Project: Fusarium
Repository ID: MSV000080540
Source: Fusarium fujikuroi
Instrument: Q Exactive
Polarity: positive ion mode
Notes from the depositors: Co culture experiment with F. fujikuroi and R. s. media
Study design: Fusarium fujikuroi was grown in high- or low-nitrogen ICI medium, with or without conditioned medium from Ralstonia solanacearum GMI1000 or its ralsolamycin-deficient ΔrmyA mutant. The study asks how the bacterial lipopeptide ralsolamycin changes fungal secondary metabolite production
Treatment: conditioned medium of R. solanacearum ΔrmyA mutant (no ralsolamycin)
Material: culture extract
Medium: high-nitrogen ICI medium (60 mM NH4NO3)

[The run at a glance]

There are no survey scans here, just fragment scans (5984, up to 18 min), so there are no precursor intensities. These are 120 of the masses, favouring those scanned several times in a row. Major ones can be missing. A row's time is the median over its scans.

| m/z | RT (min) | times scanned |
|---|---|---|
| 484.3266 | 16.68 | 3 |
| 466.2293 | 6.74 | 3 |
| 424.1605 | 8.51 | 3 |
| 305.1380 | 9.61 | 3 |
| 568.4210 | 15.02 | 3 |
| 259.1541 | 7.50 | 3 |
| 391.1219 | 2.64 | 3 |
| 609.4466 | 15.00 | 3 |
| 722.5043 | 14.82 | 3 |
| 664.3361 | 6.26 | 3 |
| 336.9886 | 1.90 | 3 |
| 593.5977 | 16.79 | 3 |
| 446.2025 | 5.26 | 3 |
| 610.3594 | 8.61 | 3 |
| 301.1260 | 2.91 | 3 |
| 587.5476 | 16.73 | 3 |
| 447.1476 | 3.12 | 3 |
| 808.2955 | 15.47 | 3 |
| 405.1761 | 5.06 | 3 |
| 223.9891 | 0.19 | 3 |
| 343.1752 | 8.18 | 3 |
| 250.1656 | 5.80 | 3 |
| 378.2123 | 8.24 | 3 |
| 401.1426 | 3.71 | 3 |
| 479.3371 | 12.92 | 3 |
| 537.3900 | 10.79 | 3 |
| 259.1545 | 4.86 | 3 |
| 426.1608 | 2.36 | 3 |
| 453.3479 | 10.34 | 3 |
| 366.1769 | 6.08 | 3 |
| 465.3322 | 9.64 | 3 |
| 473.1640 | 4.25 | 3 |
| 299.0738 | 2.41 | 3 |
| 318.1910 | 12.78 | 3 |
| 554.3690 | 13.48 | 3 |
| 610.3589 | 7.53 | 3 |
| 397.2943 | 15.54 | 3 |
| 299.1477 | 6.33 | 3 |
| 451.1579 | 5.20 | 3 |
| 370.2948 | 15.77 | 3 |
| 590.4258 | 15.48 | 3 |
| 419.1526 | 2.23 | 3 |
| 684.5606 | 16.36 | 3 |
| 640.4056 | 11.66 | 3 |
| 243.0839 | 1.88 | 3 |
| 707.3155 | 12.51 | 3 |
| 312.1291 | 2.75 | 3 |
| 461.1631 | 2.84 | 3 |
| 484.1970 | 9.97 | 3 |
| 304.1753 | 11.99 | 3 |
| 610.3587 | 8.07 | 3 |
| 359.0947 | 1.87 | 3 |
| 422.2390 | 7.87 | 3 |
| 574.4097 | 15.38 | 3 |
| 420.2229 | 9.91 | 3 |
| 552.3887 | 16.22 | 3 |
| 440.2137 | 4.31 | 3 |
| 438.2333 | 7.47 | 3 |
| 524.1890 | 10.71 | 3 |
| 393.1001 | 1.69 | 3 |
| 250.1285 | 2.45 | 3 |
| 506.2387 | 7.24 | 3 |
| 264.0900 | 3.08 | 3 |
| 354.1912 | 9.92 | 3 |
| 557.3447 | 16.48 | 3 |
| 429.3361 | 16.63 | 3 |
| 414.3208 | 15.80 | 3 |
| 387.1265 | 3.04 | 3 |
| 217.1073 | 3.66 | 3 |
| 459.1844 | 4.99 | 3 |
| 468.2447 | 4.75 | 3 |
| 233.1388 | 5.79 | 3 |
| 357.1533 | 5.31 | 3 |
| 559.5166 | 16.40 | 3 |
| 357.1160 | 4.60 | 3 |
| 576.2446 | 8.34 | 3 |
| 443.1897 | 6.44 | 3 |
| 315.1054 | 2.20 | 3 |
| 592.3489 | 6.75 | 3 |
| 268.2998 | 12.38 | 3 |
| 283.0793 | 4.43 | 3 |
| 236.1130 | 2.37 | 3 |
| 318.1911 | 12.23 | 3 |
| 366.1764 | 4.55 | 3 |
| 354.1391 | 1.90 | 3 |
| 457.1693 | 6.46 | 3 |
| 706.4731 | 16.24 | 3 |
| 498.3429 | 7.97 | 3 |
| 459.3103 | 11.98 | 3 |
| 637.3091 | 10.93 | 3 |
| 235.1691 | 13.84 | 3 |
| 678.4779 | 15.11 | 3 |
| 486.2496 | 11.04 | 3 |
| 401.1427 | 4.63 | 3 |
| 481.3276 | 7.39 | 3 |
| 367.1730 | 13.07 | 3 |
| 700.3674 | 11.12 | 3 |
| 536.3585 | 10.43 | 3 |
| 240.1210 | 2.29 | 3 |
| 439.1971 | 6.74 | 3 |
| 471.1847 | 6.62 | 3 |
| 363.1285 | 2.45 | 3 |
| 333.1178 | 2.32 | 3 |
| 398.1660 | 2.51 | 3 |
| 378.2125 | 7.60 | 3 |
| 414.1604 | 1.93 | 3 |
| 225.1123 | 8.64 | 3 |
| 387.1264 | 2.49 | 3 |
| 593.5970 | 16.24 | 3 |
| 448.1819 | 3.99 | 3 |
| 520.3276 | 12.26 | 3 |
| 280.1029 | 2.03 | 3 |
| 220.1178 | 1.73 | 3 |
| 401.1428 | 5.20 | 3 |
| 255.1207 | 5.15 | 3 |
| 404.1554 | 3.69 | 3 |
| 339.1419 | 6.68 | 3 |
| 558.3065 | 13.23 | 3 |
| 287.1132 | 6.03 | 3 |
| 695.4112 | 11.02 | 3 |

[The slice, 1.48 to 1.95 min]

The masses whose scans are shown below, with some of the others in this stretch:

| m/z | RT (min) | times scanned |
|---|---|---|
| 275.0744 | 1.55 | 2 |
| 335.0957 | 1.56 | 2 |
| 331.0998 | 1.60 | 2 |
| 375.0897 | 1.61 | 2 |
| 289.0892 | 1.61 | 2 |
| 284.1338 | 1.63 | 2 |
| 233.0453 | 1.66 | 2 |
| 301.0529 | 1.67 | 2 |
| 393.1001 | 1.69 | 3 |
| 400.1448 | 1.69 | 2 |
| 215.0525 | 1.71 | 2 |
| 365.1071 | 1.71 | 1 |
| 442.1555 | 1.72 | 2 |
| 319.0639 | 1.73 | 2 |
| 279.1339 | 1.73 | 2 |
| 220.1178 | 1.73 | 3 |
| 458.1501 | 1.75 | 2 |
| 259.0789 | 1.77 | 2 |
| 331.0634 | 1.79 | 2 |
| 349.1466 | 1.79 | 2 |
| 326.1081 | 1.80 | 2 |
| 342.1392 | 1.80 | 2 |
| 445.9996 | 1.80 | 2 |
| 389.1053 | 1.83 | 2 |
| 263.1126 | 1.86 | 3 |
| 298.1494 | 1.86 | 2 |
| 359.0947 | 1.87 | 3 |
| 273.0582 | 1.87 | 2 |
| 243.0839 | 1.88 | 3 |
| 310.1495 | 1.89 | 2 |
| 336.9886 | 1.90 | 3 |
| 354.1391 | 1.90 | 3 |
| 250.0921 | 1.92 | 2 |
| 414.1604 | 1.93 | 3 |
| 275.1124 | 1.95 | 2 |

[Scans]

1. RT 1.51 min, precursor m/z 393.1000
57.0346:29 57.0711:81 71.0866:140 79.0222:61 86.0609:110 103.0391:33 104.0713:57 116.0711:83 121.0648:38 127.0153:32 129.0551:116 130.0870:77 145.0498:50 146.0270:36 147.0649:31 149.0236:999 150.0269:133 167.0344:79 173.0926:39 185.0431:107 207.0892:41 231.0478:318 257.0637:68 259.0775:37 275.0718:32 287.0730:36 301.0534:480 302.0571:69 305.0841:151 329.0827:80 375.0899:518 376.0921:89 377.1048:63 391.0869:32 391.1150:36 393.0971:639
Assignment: Losses from the precursor: H2O to 375.0899, C6H10O5 to 231.0478. Small ions: 116.0711 C5H10NO2+, 104.0713 C4H10NO2+, 86.0609 C4H8NO+, 71.0866 C5H11+, 57.0711 C4H9+.

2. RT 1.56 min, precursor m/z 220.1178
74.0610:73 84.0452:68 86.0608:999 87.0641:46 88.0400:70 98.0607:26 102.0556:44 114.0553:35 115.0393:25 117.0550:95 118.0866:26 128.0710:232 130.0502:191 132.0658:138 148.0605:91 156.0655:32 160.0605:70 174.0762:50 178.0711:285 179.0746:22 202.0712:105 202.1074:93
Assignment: Likely formula C9H17NO5 ([M+H]+, ion C9H18NO5+). Estimated probability 0.97. Class: Carboxylic acids and derivatives.
Peaks: 202.1074 C9H16NO4+ loss of H2O; 178.0711 C6H12NO5+ loss of C3H6; 174.0762 C7H12NO4+ loss of C2H6O; 160.0605 C6H10NO4+ loss of C3H8O; 148.0605 C5H10NO4+ loss of C4H8O; 132.0658 C5H10NO3+ loss of C4H8O2; 130.0502 C5H8NO3+ loss of C4H10O2; 128.0710 C6H10NO2+ loss of C3H8O3; 117.0550 C5H9O3+; 102.0556 C4H8NO2+; 88.0400 C3H6NO2+; 86.0608 C4H8NO+; 84.0452 C4H6NO+; 74.0610 C3H8NO+

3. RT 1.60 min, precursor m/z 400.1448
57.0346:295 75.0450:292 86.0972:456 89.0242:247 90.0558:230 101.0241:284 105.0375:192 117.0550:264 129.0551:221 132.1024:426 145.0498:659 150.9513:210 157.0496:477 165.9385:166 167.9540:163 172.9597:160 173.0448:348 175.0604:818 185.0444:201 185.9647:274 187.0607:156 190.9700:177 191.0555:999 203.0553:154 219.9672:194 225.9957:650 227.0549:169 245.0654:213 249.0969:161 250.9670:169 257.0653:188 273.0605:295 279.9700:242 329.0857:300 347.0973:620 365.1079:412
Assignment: Ion formula C14H26NO12+; adduct and structure open. Estimated probability 0.98.
Peaks: 365.1079 C14H21O11+ loss of H2O + NH3; 347.0973 C14H19O10+ loss of 2 H2O + NH3; 273.0605 C11H13O8+; 257.0653 C11H13O7+; 249.0969 C10H17O7+; 203.0553 C8H11O6+; 191.0555 C7H11O6+; 190.9700 C4HNO8+•; 187.0607 C8H11O5+; 185.0444 C8H9O5+; 175.0604 C7H11O5+; 173.0448 C7H9O5+; 157.0496 C7H9O4+; 145.0498 C6H9O4+; 129.0551 C6H9O3+; 117.0550 C5H9O3+; 101.0241 C4H5O3+; 89.0242 C3H5O3+; 75.0450 C3H7O2+; 57.0346 C3H5O+

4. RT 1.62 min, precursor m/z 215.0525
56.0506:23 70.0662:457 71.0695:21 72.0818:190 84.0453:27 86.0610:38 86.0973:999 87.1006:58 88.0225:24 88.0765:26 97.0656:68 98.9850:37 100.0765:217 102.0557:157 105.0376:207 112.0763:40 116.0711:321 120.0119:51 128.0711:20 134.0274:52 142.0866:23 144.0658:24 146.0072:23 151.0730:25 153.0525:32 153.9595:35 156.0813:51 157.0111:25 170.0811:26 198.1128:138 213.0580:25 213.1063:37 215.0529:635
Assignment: Formula candidates: C5H15N2O3S2+, score 0.13.

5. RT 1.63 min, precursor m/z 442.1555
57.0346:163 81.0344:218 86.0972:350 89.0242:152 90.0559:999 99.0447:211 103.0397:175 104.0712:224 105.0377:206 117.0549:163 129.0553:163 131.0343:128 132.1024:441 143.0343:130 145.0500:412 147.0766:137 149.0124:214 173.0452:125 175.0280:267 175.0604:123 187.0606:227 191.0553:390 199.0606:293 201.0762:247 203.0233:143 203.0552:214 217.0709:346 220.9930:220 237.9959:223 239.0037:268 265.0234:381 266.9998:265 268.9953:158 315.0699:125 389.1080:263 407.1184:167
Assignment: Losses from the precursor: H2O + NH3 to 407.1184. Small ions: 147.0766 C5H11N2O3+, 117.0549 C5H9O3+, 104.0712 C4H10NO2+, 103.0397 C4H7O3+, 99.0447 C5H7O2+, 90.0559 C3H8NO2+, 89.0242 C3H5O3+, 86.0972 C5H12N+, 81.0344 C5H5O+, 57.0346 C3H5O+.

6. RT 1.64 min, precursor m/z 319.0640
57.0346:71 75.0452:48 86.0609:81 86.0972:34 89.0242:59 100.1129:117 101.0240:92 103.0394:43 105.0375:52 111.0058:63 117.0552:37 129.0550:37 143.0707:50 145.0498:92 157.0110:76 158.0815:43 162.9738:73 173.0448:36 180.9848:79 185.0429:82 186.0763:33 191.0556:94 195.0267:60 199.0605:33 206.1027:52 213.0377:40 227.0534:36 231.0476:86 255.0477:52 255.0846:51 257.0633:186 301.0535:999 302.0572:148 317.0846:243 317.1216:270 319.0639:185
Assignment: Losses from the precursor: H2O to 301.0535. Small ions: 101.0240 C4H5O3+, 100.1129 C6H14N+, 89.0242 C3H5O3+, 86.0609 C4H8NO+, 57.0346 C3H5O+.

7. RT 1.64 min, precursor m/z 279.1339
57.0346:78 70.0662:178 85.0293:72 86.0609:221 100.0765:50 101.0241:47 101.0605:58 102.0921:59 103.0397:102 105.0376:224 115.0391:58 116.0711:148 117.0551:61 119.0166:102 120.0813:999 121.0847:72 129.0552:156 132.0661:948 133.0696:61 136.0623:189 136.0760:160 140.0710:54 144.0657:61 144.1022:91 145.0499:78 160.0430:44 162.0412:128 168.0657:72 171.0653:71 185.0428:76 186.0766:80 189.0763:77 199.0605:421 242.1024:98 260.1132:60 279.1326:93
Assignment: Tentatively NC(Cc1ccccc1)C(=O)N1CC(O)CC1C(=O)O or a related isomer (C14H18N2O4, [M+H]+). Estimated probability 0.56. Class: Carboxylic acids and derivatives.
Peaks: 279.1326 precursor; 186.0766 C8H12NO4+ loss of C6H7N; 171.0653 C8H11O4+; 168.0657 C8H10NO3+; 145.0499 C6H9O4+; 144.1022 C7H14NO2+; 144.0657 C6H10NO3+; 140.0710 C7H10NO2+; 136.0760 C8H10NO+; 132.0661 C5H10NO3+; 129.0552 C6H9O3+; 120.0813 C8H10N+; 117.0551 C5H9O3+; 116.0711 C5H10NO2+; 115.0391 C5H7O3+; 103.0397 C4H7O3+; 102.0921 C5H12NO+; 101.0605 C5H9O2+; 101.0241 C4H5O3+; 100.0765 C5H10NO+; 86.0609 C4H8NO+; 85.0293 C4H5O2+; 70.0662 C4H8N+; 57.0346 C3H5O+

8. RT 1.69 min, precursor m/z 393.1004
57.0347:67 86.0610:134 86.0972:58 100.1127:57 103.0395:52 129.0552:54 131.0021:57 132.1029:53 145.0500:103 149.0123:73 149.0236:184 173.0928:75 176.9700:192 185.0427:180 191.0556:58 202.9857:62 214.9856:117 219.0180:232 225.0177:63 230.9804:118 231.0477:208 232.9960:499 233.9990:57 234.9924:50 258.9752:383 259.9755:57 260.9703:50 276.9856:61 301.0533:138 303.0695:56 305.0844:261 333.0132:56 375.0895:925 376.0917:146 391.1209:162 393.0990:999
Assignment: Losses from the precursor: C6H10O5 to 231.0477. Small ions: 132.1029 C6H14NO2+, 103.0395 C4H7O3+, 100.1127 C6H14N+, 86.0972 C5H12N+, 86.0610 C4H8NO+, 57.0347 C3H5O+.

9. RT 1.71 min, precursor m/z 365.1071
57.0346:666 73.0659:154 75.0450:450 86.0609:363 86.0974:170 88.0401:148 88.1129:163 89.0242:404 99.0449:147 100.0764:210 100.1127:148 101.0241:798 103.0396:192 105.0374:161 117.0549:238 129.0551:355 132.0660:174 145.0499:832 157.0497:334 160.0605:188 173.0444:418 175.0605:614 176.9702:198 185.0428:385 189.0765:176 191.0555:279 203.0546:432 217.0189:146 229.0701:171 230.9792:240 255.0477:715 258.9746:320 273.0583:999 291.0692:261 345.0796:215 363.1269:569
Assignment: Losses from the precursor: C6H10O5 to 203.0546, C6H8O6 to 189.0765. Small ions: 132.0660 C5H10NO3+, 117.0549 C5H9O3+, 103.0396 C4H7O3+, 101.0241 C4H5O3+, 100.1127 C6H14N+, 100.0764 C5H10NO+, 99.0449 C5H7O2+, 89.0242 C3H5O3+, 88.1129 C5H14N+, 88.0401 C3H6NO2+, 86.0974 C5H12N+, 86.0609 C4H8NO+, 75.0450 C3H7O2+, 73.0659 C4H9O+, 57.0346 C3H5O+.

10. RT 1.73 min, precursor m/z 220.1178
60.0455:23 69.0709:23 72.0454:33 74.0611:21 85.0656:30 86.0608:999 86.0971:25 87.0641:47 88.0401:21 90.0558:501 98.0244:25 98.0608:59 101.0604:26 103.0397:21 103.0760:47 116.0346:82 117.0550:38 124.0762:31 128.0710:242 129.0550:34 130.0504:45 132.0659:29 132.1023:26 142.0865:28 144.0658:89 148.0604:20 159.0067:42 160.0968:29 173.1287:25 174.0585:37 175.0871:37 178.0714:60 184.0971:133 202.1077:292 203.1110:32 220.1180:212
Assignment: Likely formula C9H17NO5 ([M+H]+, ion C9H18NO5+). Estimated probability 0.96.
Peaks: 220.1180 precursor; 202.1077 C9H16NO4+ loss of H2O; 184.0971 C9H14NO3+ loss of 2 H2O; 178.0714 C6H12NO5+ loss of C3H6; 144.0658 C6H10NO3+ loss of C3H8O2; 130.0504 C5H8NO3+ loss of C4H10O2; 128.0710 C6H10NO2+ loss of C3H8O3; 116.0346 C4H6NO3+; 103.0760 C5H11O2+; 98.0608 C5H8NO+; 90.0558 C3H8NO2+; 86.0608 C4H8NO+

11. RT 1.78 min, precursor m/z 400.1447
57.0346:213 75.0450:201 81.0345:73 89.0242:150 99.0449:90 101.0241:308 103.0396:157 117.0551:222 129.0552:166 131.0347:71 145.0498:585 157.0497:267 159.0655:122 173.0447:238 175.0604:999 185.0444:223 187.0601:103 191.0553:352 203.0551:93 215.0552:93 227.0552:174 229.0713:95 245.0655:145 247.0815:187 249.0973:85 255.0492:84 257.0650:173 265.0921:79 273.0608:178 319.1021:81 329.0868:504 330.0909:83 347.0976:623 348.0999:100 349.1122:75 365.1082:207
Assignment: Likely formula C14H22O12 ([M+NH4]+, ion C14H26NO12+). Estimated probability 0.95.
Peaks: 365.1082 C14H21O11+ loss of H2O + NH3; 347.0976 C14H19O10+ loss of 2 H2O + NH3; 329.0868 C14H17O9+; 319.1021 C13H19O9+; 273.0608 C11H13O8+; 265.0921 C10H17O8+; 257.0650 C11H13O7+; 249.0973 C10H17O7+; 247.0815 C10H15O7+; 215.0552 C9H11O6+; 203.0551 C8H11O6+; 191.0553 C7H11O6+; 187.0601 C8H11O5+; 185.0444 C8H9O5+; 175.0604 C7H11O5+; 173.0447 C7H9O5+; 159.0655 C7H11O4+; 157.0497 C7H9O4+; 145.0498 C6H9O4+; 131.0347 C5H7O4+; 129.0552 C6H9O3+; 117.0551 C5H9O3+; 103.0396 C4H7O3+; 101.0241 C4H5O3+; 99.0449 C5H7O2+; 89.0242 C3H5O3+; 81.0345 C5H5O+; 75.0450 C3H7O2+; 57.0346 C3H5O+

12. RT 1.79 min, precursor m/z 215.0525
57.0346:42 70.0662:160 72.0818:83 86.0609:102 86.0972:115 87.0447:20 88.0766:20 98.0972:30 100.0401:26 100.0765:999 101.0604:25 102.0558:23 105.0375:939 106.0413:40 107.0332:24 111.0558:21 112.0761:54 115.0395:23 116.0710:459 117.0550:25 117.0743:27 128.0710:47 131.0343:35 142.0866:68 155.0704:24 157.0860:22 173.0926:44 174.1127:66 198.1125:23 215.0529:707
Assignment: Not annotated.

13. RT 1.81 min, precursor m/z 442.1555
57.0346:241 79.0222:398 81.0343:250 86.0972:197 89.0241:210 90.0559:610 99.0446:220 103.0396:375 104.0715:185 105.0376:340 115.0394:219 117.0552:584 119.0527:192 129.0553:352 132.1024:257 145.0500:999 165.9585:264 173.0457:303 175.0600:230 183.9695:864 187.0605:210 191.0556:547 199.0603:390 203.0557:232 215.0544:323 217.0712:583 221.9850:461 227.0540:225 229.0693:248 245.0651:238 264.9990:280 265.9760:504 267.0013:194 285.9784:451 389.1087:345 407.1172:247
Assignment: Tentative composition C16H28NO13+. Estimated probability 0.52.
Peaks: 389.1087 C16H21O11+ loss of 2 H2O + NH3; 245.0651 C10H13O7+; 217.0712 C9H13O6+; 203.0557 C8H11O6+; 199.0603 C9H11O5+; 191.0556 C7H11O6+; 187.0605 C8H11O5+; 175.0600 C7H11O5+; 173.0457 C7H9O5+; 145.0500 C6H9O4+; 129.0553 C6H9O3+; 117.0552 C5H9O3+; 115.0394 C5H7O3+; 103.0396 C4H7O3+; 99.0446 C5H7O2+; 89.0241 C3H5O3+; 81.0343 C5H5O+; 57.0346 C3H5O+

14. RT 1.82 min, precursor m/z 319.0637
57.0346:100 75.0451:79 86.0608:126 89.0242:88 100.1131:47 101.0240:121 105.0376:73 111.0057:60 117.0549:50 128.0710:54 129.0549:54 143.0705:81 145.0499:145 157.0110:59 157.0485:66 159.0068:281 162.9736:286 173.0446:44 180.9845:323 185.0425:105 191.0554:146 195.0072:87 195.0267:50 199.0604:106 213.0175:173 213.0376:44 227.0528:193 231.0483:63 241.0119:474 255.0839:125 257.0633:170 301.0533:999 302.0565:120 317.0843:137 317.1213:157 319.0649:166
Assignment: Losses from the precursor: H2O to 301.0533. Small ions: 101.0240 C4H5O3+, 89.0242 C3H5O3+, 86.0608 C4H8NO+, 75.0451 C3H7O2+, 57.0346 C3H5O+.

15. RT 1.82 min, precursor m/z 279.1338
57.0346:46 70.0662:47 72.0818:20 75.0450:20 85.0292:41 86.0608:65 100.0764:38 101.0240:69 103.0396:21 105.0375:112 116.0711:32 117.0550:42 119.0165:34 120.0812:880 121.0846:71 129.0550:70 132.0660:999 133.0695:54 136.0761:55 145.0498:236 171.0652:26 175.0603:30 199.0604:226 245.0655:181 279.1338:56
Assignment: Tentatively NC(Cc1ccccc1)C(=O)N1CC(O)CC1C(=O)O or a related isomer (C14H18N2O4, [M+H]+). Estimated probability 0.56. Class: Carboxylic acids and derivatives.
Peaks: 279.1338 precursor; 145.0498 C6H9O4+; 136.0761 C8H10NO+; 132.0660 C5H10NO3+; 129.0550 C6H9O3+; 120.0812 C8H10N+; 117.0550 C5H9O3+; 101.0240 C4H5O3+; 86.0608 C4H8NO+; 85.0292 C4H5O2+; 70.0662 C4H8N+; 57.0346 C3H5O+

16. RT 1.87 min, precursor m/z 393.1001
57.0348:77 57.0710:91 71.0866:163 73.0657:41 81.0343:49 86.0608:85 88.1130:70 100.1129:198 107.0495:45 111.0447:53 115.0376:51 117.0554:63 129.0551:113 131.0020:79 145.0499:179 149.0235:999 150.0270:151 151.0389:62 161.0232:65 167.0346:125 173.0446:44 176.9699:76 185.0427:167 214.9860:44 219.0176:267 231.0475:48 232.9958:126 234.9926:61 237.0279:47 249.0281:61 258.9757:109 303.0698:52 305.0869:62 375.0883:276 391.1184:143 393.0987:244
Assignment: Small ions: 117.0554 C5H9O3+, 100.1129 C6H14N+, 88.1130 C5H14N+, 86.0608 C4H8NO+, 71.0866 C5H11+, 57.0710 C4H9+.

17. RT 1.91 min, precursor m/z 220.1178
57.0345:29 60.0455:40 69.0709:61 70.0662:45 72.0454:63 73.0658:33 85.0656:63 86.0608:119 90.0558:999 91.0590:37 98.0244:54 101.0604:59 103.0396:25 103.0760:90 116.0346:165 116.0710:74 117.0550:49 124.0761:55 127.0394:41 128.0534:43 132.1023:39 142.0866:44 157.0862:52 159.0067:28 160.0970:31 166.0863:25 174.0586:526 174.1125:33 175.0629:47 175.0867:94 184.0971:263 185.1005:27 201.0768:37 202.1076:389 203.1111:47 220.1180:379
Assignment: Likely pantothenic acid, CC(C)(CO)C(O)C(=O)NCCC(=O)O (C9H17NO5, [M+H]+). Estimated probability 0.87.
Peaks: 220.1180 precursor; 202.1076 C9H16NO4+ loss of H2O; 184.0971 C9H14NO3+ loss of 2 H2O; 157.0862 C8H13O3+ loss of CH5NO2; 142.0866 C7H12NO2+ loss of C2H6O3; 127.0394 C6H7O3+; 124.0761 C7H10NO+; 117.0550 C5H9O3+; 116.0710 C5H10NO2+; 116.0346 C4H6NO3+ (piece *C(=O)NCCC(=O)O); 103.0760 C5H11O2+ (piece *C(O)C(C)(C)CO); 101.0604 C5H9O2+; 98.0244 C4H4NO2+; 90.0558 C3H8NO2+; 86.0608 C4H8NO+; 85.0656 C5H9O+; 72.0454 C3H6NO+; 70.0662 C4H8N+; 69.0709 C5H9+
Structure candidates for C9H17NO5 [M+H]+, most likely first: pantothenic acid, CC(C)(CO)C(O)C(=O)NCCC(=O)O 87%; none of these 13%

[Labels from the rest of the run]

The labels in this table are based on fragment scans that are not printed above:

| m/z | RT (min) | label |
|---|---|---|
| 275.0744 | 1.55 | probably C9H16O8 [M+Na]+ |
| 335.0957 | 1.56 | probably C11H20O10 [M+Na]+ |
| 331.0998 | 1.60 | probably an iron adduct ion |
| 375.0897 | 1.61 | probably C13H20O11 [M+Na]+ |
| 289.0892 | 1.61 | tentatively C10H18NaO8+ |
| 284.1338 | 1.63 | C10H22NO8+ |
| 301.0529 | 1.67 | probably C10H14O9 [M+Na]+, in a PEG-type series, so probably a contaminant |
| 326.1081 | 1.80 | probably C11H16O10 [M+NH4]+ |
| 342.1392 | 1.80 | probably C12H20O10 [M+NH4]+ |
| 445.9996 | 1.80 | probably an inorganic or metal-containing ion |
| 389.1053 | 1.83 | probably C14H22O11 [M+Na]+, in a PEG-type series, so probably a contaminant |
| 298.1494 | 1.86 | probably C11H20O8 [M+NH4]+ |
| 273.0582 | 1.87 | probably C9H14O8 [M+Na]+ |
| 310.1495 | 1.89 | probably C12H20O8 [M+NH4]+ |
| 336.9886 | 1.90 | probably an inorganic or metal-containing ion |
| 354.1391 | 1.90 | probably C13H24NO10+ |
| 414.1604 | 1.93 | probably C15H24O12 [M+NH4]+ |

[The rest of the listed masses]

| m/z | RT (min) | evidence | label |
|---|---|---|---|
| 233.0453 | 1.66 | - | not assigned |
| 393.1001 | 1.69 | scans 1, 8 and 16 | not assigned |
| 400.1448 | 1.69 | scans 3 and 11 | probably C14H22O12 [M+NH4]+ |
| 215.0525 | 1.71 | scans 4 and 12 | not assigned |
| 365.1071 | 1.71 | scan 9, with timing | probably [M+H-H2O]+ of the molecule that gives 400.1448 (C14H22O12) |
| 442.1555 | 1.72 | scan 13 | tentatively C16H28NO13+ |
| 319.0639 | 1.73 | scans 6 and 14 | not assigned |
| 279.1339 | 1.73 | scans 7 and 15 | tentatively NC(Cc1ccccc1)C(=O)N1CC(O)CC1C(=O)O or an isomer, C14H18N2O4 [M+H]+ |
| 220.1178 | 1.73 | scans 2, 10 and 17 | likely pantothenic acid, C9H17NO5 [M+H]+ |
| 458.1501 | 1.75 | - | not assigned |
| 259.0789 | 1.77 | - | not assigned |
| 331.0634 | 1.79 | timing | probably [M+Na]+ of the molecule that gives 326.1081 (C11H16O10) |
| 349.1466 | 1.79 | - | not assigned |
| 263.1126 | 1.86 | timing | probably [M+H-H2O]+ of the molecule that gives 298.1494 (C11H20O8) |
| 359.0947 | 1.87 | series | likely a PEG-type polymer or detergent, one of a series 44.026 Da apart in neutral mass |
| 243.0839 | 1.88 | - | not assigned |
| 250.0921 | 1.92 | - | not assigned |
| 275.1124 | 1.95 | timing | probably [M+H-H2O]+ of the molecule that gives 310.1495 (C12H20O8) |

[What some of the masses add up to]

- At 1.69 min, 2 masses probably come from one molecule, C14H22O12: 400.1448 [M+NH4]+ and 365.1071 [M+H-H2O]+.
- At 1.80 min, 2 masses probably come from one molecule, C11H16O10: 326.1081 [M+NH4]+ and 331.0634 [M+Na]+.
- At 1.86 min, 2 masses probably come from one molecule, C11H20O8: 298.1494 [M+NH4]+ and 263.1126 [M+H-H2O]+.
- At 1.89 min, 2 masses probably come from one molecule, C12H20O8: 310.1495 [M+NH4]+ and 275.1124 [M+H-H2O]+.